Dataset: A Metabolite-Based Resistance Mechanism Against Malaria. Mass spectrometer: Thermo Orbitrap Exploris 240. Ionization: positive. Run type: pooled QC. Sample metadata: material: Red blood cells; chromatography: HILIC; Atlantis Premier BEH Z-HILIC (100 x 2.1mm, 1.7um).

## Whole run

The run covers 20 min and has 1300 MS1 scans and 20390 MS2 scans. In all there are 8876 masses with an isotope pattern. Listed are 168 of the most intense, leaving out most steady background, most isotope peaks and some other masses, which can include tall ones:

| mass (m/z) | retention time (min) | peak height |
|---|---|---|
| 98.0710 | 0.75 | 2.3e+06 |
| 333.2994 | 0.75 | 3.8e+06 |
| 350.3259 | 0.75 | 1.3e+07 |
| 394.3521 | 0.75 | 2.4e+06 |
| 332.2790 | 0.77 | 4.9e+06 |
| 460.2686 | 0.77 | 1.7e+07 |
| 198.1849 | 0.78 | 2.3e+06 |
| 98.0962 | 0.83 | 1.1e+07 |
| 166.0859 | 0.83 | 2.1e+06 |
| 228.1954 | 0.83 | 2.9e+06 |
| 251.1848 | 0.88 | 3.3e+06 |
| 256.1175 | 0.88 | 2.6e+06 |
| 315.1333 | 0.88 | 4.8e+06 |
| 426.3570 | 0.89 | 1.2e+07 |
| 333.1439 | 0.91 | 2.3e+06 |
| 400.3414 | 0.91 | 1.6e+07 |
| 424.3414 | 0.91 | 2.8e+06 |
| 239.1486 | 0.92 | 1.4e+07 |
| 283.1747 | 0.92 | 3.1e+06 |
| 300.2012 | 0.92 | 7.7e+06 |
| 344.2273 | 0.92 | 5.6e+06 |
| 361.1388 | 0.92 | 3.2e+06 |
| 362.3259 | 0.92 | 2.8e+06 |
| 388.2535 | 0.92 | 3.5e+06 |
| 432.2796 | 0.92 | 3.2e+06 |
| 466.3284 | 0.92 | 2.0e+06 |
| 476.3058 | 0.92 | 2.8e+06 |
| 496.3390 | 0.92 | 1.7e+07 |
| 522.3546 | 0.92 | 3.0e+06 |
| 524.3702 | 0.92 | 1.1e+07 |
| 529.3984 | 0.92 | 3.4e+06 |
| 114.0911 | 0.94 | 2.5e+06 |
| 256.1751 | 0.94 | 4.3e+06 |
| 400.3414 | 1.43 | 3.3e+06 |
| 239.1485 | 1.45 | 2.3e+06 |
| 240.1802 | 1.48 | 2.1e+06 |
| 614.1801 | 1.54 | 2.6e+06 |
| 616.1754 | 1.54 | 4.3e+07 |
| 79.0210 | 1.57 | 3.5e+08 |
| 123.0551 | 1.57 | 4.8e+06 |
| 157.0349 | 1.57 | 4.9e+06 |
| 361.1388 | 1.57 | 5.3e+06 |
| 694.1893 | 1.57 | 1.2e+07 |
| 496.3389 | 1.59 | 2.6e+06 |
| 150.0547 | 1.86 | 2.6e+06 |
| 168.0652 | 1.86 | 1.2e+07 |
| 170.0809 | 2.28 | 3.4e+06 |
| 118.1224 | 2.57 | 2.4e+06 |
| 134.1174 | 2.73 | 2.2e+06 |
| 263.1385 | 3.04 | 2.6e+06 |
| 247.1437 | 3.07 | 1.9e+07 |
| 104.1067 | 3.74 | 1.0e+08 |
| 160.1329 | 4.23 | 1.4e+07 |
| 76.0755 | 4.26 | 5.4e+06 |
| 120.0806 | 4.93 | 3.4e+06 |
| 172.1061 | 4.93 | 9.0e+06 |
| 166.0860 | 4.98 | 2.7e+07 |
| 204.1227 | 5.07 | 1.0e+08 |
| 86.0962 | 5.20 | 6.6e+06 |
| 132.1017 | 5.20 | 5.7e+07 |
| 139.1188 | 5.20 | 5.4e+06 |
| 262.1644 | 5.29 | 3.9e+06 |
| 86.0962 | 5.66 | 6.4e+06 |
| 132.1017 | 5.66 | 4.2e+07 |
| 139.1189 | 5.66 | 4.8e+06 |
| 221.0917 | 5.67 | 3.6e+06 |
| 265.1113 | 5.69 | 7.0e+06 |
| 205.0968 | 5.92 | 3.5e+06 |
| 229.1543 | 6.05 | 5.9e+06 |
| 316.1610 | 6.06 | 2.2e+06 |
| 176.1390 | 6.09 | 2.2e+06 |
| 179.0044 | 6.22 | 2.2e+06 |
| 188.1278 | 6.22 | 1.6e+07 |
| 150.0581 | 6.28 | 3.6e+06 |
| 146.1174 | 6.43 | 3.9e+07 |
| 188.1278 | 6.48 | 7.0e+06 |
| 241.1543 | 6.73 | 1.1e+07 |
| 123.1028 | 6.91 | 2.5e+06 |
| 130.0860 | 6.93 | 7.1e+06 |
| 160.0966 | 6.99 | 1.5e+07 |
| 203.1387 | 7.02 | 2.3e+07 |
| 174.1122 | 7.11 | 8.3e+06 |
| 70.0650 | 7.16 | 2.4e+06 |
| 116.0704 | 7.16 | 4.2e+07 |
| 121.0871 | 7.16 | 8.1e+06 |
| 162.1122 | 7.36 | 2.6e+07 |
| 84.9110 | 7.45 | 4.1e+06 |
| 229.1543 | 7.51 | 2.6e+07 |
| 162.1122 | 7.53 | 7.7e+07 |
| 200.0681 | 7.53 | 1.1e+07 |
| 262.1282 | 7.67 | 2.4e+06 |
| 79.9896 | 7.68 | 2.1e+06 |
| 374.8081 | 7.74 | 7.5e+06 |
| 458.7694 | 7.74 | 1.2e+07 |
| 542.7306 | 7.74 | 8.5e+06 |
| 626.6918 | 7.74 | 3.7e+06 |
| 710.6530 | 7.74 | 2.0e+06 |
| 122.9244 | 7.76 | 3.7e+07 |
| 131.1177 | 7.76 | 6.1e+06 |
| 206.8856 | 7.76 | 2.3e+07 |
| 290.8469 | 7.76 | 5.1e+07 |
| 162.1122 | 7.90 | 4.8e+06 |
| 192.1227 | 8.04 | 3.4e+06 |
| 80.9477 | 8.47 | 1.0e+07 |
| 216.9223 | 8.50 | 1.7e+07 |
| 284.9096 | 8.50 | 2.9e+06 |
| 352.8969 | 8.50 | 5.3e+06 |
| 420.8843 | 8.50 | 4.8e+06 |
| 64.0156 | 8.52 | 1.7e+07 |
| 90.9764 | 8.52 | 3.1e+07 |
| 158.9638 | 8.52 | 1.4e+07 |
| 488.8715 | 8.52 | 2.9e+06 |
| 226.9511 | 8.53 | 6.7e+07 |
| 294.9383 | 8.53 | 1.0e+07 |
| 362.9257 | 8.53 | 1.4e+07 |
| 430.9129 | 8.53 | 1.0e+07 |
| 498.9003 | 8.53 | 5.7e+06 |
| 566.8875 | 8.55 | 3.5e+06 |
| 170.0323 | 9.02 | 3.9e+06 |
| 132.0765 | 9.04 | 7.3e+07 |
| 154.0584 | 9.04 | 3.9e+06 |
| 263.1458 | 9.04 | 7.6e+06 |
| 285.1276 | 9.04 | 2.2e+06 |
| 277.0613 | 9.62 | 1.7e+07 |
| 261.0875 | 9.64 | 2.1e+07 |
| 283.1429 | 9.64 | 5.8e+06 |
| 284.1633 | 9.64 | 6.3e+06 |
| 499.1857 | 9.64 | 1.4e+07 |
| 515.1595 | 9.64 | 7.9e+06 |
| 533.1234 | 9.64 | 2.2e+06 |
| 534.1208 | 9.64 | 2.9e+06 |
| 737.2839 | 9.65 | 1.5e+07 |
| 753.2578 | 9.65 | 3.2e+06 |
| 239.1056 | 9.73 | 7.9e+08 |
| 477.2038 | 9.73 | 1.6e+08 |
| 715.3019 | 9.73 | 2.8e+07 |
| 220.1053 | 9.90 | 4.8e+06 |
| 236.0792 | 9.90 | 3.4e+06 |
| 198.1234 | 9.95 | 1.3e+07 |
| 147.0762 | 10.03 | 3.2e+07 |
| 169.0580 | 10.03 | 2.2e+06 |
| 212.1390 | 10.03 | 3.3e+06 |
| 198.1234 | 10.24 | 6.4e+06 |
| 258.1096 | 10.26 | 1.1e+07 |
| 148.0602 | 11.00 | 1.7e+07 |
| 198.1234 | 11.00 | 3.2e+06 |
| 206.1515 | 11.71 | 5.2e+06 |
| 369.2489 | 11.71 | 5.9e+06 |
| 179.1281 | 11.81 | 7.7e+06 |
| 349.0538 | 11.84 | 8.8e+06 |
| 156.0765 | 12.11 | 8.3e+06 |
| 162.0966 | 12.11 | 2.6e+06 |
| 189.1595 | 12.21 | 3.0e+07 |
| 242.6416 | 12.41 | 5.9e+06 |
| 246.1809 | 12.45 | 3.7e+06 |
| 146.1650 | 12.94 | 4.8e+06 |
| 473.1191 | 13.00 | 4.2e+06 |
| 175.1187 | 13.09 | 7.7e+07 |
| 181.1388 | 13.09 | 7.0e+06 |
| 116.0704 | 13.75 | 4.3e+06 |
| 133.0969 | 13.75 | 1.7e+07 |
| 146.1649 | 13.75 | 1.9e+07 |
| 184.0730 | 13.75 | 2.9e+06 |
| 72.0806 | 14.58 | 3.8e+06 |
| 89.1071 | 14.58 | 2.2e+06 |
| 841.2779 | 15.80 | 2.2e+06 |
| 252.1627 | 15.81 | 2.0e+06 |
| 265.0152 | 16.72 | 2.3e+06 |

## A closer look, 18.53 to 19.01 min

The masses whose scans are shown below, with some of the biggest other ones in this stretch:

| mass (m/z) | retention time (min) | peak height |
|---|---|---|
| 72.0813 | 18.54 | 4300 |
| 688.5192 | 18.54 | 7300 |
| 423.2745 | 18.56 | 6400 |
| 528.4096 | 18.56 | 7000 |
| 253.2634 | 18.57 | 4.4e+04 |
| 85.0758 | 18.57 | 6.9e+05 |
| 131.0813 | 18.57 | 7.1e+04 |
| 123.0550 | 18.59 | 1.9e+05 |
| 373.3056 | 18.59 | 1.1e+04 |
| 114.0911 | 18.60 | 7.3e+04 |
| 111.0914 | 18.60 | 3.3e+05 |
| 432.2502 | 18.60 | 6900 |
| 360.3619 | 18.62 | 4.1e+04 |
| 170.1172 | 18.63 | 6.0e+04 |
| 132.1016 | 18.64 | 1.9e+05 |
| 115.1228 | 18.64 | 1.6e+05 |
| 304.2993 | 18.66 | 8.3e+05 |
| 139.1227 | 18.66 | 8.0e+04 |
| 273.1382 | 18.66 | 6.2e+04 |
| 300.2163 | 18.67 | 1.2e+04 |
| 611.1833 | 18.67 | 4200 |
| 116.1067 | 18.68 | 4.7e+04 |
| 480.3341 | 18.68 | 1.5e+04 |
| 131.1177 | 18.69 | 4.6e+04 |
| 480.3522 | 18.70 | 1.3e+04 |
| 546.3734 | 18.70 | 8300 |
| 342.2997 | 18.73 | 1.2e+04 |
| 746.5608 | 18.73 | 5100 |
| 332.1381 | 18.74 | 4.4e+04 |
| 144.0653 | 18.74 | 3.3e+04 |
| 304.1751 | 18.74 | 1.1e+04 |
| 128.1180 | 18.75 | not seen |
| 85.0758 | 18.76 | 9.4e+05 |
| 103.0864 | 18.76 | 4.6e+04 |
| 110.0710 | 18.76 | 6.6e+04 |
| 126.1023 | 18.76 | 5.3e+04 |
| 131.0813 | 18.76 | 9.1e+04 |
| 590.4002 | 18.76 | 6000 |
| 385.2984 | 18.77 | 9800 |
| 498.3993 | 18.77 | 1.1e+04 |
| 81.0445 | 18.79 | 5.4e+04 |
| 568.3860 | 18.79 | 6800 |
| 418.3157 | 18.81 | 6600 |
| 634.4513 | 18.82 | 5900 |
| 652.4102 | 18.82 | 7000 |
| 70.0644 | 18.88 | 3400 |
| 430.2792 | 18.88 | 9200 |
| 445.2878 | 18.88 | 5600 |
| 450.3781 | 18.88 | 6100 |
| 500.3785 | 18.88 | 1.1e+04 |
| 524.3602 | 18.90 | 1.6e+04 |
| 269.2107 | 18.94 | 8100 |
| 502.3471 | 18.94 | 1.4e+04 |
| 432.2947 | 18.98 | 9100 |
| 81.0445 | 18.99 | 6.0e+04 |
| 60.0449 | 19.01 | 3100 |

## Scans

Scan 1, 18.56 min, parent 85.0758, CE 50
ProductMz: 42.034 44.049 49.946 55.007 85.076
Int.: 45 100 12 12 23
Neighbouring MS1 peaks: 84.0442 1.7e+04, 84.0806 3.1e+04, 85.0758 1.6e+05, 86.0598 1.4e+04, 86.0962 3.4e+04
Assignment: Composition C4H9N2+; not identified further.
Annotated peaks:
42.034 = C2H4N+
44.049 = C2H6N+
85.076 = C4H9N2+ (precursor)

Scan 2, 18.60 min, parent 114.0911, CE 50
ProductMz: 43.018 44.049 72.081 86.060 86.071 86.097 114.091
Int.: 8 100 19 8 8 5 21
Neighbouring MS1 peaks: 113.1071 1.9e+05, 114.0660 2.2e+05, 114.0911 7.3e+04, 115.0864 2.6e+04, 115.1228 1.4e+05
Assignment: Composition C6H12NO+; not identified further.
Annotated peaks:
43.018 = C2H3O+
44.049 = C2H6N+
72.081 = C4H10N+
86.060 = C4H8NO+
86.097 = C5H12N+
114.091 = C6H12NO+ (precursor)

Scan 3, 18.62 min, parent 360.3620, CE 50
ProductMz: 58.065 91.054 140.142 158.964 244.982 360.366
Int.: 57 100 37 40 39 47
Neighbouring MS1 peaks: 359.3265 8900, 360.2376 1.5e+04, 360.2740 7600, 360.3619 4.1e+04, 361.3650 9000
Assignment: Composition C25H46N+; not identified further. Class: Benzene and substituted derivatives.
Annotated peaks:
58.065 = C3H8N+
91.054 = C7H7+
360.366 = C25H46N+ (precursor)

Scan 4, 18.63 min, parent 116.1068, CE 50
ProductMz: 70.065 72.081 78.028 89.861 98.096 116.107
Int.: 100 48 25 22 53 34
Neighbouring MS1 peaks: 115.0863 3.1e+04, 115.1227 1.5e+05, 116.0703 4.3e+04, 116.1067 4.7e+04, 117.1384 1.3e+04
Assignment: Composition C6H14NO+; not identified further.
Annotated peaks:
70.065 = C4H8N+
72.081 = C4H10N+
98.096 = C6H12N+
116.107 = C6H14NO+ (precursor)

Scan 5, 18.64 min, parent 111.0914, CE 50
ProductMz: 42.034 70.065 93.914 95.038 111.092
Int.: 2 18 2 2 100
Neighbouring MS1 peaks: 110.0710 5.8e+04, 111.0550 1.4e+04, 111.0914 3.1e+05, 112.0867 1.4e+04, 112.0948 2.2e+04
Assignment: Composition C6H11N2+; not identified further.
Annotated peaks:
42.034 = C2H4N+
70.065 = C4H8N+
111.092 = C6H11N2+ (precursor)

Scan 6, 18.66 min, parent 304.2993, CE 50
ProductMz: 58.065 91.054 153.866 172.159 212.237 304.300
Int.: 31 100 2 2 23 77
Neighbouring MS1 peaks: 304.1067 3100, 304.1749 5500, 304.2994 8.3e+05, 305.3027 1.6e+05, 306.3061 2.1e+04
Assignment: Composition C21H38N+; not identified further. Class: Benzene and substituted derivatives.
Annotated peaks:
58.065 = C3H8N+
91.054 = C7H7+
212.237 = C14H30N+
304.300 = C21H38N+ (precursor)

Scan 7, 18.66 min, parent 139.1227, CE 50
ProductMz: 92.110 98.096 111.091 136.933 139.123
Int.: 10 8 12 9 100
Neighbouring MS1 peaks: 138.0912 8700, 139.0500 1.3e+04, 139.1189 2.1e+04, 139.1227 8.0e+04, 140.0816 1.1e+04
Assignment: Composition C8H15N2+; not identified further.
Annotated peaks:
98.096 = C6H12N+
111.091 = C6H11N2+
139.123 = C8H15N2+ (precursor)

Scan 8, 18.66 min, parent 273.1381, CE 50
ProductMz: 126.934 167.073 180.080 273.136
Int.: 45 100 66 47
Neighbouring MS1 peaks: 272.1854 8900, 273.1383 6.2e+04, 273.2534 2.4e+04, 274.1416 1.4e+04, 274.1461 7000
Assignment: Composition C19H17N2+; not identified further.
Annotated peaks:
167.073 = C12H9N+•
180.080 = C13H10N+
273.136 = C19H17N2+ (precursor)
Ranked candidates for C19H16N2 [M+H]+:
N,N'-diphenylbenzenecarboximidamide, c1ccc(N=C(Nc2ccccc2)c2ccccc2)cc1 0.28
N-(benzhydrylideneamino)aniline, c1ccc(NN=C(c2ccccc2)c2ccccc2)cc1 0.04
other 0.68

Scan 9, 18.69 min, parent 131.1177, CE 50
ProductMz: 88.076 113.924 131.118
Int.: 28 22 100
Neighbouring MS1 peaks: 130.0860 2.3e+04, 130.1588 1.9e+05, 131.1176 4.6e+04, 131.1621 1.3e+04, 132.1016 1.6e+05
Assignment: Likely formula C6H14N2O ([M+H]+, ion C6H15N2O+). A better scan would help confirm this.
Annotated peaks:
88.076 = C4H10NO+
131.118 = C6H15N2O+ (precursor)

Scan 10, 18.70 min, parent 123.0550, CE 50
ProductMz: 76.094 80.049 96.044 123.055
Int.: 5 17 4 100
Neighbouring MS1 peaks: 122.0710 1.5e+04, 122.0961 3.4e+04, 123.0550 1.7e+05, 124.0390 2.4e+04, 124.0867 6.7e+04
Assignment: Tentatively Nicotinamide, NC(=O)c1cccnc1 (C6H6N2O, [M+H]+).
Annotated peaks:
80.049 = C5H6N+
96.044 = C5H6NO+
123.055 = C6H7N2O+ (precursor)
Ranked candidates for C6H6N2O [M+H]+:
Nicotinamide, NC(=O)c1cccnc1 0.54
Isonicotinamide, NC(=O)c1ccncc1 0.16
other 0.30

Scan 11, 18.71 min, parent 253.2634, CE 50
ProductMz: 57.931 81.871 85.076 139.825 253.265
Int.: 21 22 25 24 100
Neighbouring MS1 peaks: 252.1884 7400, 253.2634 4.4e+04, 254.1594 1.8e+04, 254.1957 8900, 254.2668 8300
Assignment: Ion formula probably C16H33N2+.

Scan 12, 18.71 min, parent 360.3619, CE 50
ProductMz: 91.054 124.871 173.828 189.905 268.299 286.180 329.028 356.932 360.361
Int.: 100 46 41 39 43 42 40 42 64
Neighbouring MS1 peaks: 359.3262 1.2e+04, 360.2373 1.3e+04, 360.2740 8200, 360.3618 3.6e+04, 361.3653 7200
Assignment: [M]+ of C25H46N; a weak lead is Cetalkonium, CCCCCCCCCCCCCCCC[N+](C)(C)Cc1ccccc1 or something close to it. Much of the strong signal is not assigned to this ion.

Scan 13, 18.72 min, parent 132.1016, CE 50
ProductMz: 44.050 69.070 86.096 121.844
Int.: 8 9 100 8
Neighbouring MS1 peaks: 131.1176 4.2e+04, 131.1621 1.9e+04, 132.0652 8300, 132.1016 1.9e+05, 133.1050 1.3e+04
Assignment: Likely Leucine, CC(C)CC(N)C(=O)O or a close isomer (C6H13NO2, [M+H]+). Class: Carboxylic acids and derivatives.
Annotated peaks:
44.050 = C2H6N+
69.070 = C5H9+
86.096 = C5H12N+

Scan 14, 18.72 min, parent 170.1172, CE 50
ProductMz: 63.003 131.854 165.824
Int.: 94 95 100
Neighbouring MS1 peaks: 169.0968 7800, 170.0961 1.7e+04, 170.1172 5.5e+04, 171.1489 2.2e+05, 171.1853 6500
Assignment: Ion formula probably C9H16NO2+. Much of the strong signal is not assigned to this ion.

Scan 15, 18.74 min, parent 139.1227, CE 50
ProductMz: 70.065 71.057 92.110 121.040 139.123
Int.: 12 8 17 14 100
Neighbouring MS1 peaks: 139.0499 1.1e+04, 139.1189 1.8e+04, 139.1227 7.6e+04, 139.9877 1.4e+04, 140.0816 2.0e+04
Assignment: Ion formula probably C8H15N2+.

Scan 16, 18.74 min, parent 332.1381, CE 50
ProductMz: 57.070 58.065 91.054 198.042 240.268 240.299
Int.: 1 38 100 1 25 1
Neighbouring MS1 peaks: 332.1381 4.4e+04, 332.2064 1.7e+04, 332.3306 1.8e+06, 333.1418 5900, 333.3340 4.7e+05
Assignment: Small ions: 91.054 C7H7+, 58.065 C3H8N+. Often a marker: 91.054 (benzyl or tropylium); isomers are possible. Formula candidates: C11H28NO6P2+ 0.16. The spectrum may be mixed.

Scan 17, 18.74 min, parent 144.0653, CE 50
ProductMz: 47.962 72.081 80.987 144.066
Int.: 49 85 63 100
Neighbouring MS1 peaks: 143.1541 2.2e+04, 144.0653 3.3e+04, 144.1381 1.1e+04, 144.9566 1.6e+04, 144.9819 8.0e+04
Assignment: Likely formula C6H9NO3 ([M+H]+, ion C6H10NO3+).

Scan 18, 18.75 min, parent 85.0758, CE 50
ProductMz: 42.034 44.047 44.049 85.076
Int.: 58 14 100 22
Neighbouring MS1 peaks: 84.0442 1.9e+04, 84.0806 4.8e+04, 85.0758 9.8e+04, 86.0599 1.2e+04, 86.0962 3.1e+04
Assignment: Ion formula probably C4H9N2+.
Annotated peaks:
42.034 = C2H4N+
44.049 = C2H6N+
85.076 = C4H9N2+ (precursor)

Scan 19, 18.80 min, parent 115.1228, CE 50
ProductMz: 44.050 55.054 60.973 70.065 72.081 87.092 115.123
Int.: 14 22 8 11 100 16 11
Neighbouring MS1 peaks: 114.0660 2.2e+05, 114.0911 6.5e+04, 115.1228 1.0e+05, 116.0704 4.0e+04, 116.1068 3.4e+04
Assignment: Likely formula C6H14N2 ([M+H]+, ion C6H15N2+).
Annotated peaks:
44.050 = C2H6N+
55.054 = C4H7+
70.065 = C4H8N+
72.081 = C4H10N+
87.092 = C4H11N2+
115.123 = C6H15N2+ (precursor)
Ranked candidates for C6H14N2 [M+H]+:
2,4,5-trimethylimidazolidine, CC1NC(C)C(C)N1 0.05
2-methyl-1,3-diazepane, CC1NCCCCN1 0.04
N'-ethenylbutane-1,4-diamine, C=CNCCCCN 0.04
2-(aziridin-1-yl)-2-methylpropan-1-amine, CC(C)(CN)N1CC1 0.03
other 0.84

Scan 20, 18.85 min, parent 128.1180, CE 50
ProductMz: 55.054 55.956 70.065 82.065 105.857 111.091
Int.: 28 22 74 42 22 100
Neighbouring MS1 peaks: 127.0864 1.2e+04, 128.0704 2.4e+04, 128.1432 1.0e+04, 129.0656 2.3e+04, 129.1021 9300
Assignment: Composition C6H14N3+; not identified further.
Annotated peaks:
55.054 = C4H7+
70.065 = C4H8N+
82.065 = C5H8N+
111.091 = C6H11N2+

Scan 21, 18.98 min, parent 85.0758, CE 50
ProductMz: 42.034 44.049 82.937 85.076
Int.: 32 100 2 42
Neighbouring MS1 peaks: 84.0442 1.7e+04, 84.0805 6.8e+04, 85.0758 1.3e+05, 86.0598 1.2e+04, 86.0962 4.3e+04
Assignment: Composition C4H9N2+; not identified further.
Annotated peaks:
42.034 = C2H4N+
44.049 = C2H6N+
85.076 = C4H9N2+ (precursor)

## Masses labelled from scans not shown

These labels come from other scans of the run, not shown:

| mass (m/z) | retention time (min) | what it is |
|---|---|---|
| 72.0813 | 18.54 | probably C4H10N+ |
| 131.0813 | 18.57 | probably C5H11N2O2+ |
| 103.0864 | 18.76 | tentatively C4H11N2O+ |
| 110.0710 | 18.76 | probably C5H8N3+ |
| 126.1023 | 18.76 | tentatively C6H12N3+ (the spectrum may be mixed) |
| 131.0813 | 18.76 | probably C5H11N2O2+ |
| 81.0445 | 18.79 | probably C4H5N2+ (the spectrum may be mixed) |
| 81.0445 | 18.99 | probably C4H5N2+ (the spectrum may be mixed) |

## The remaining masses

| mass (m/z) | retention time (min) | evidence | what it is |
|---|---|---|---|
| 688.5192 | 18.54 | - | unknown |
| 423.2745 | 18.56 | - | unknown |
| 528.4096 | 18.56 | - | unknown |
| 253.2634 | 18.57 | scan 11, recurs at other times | tentatively C16H33N2+ (perhaps background, or a peak's tail) |
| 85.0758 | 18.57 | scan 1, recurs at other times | C4H9N2+ (perhaps background, or a peak's tail) |
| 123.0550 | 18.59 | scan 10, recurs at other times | tentatively Nicotinamide, C6H6N2O [M+H]+ (perhaps background, or a peak's tail) |
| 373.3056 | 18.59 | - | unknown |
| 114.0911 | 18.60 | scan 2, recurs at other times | C6H12NO+ (perhaps background, or a peak's tail) |
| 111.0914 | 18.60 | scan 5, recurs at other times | C6H11N2+ (perhaps background, or a peak's tail) |
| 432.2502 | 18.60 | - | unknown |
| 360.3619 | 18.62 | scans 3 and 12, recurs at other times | tentatively Cetalkonium or an isomer, C25H46N [M]+ (the spectrum may be mixed), usually a lab contaminant (perhaps background, or a peak's tail) |
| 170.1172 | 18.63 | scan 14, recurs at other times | tentatively C9H16NO2+ (the spectrum may be mixed) (perhaps background, or a peak's tail) |
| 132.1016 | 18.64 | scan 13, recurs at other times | likely Leucine or an isomer, C6H13NO2 [M+H]+ (perhaps background, or a peak's tail) |
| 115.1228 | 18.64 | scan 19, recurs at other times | probably C6H14N2 [M+H]+ (perhaps background, or a peak's tail) |
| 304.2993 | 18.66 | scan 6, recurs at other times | C21H38N+ (perhaps background, or a peak's tail) |
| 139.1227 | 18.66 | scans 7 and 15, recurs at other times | C8H15N2+ (perhaps background, or a peak's tail) |
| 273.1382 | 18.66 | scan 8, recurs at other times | C19H17N2+ (perhaps background, or a peak's tail) |
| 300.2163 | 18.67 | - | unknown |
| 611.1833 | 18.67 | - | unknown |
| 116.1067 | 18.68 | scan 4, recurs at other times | C6H14NO+ (perhaps background, or a peak's tail) |
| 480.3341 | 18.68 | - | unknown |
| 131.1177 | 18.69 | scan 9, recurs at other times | probably C6H14N2O [M+H]+ (perhaps background, or a peak's tail) |
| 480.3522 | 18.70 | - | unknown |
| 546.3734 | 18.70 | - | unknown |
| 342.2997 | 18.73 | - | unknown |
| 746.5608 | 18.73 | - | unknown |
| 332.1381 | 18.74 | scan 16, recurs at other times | unknown (perhaps background, or a peak's tail) |
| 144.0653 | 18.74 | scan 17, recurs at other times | probably C6H9NO3 [M+H]+ (perhaps background, or a peak's tail) |
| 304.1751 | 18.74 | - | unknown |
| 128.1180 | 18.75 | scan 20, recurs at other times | C6H14N3+ (not in the survey scan, so doubtful) (perhaps background, or a peak's tail) |
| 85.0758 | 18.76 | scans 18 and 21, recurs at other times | tentatively C4H9N2+ (perhaps background, or a peak's tail) |
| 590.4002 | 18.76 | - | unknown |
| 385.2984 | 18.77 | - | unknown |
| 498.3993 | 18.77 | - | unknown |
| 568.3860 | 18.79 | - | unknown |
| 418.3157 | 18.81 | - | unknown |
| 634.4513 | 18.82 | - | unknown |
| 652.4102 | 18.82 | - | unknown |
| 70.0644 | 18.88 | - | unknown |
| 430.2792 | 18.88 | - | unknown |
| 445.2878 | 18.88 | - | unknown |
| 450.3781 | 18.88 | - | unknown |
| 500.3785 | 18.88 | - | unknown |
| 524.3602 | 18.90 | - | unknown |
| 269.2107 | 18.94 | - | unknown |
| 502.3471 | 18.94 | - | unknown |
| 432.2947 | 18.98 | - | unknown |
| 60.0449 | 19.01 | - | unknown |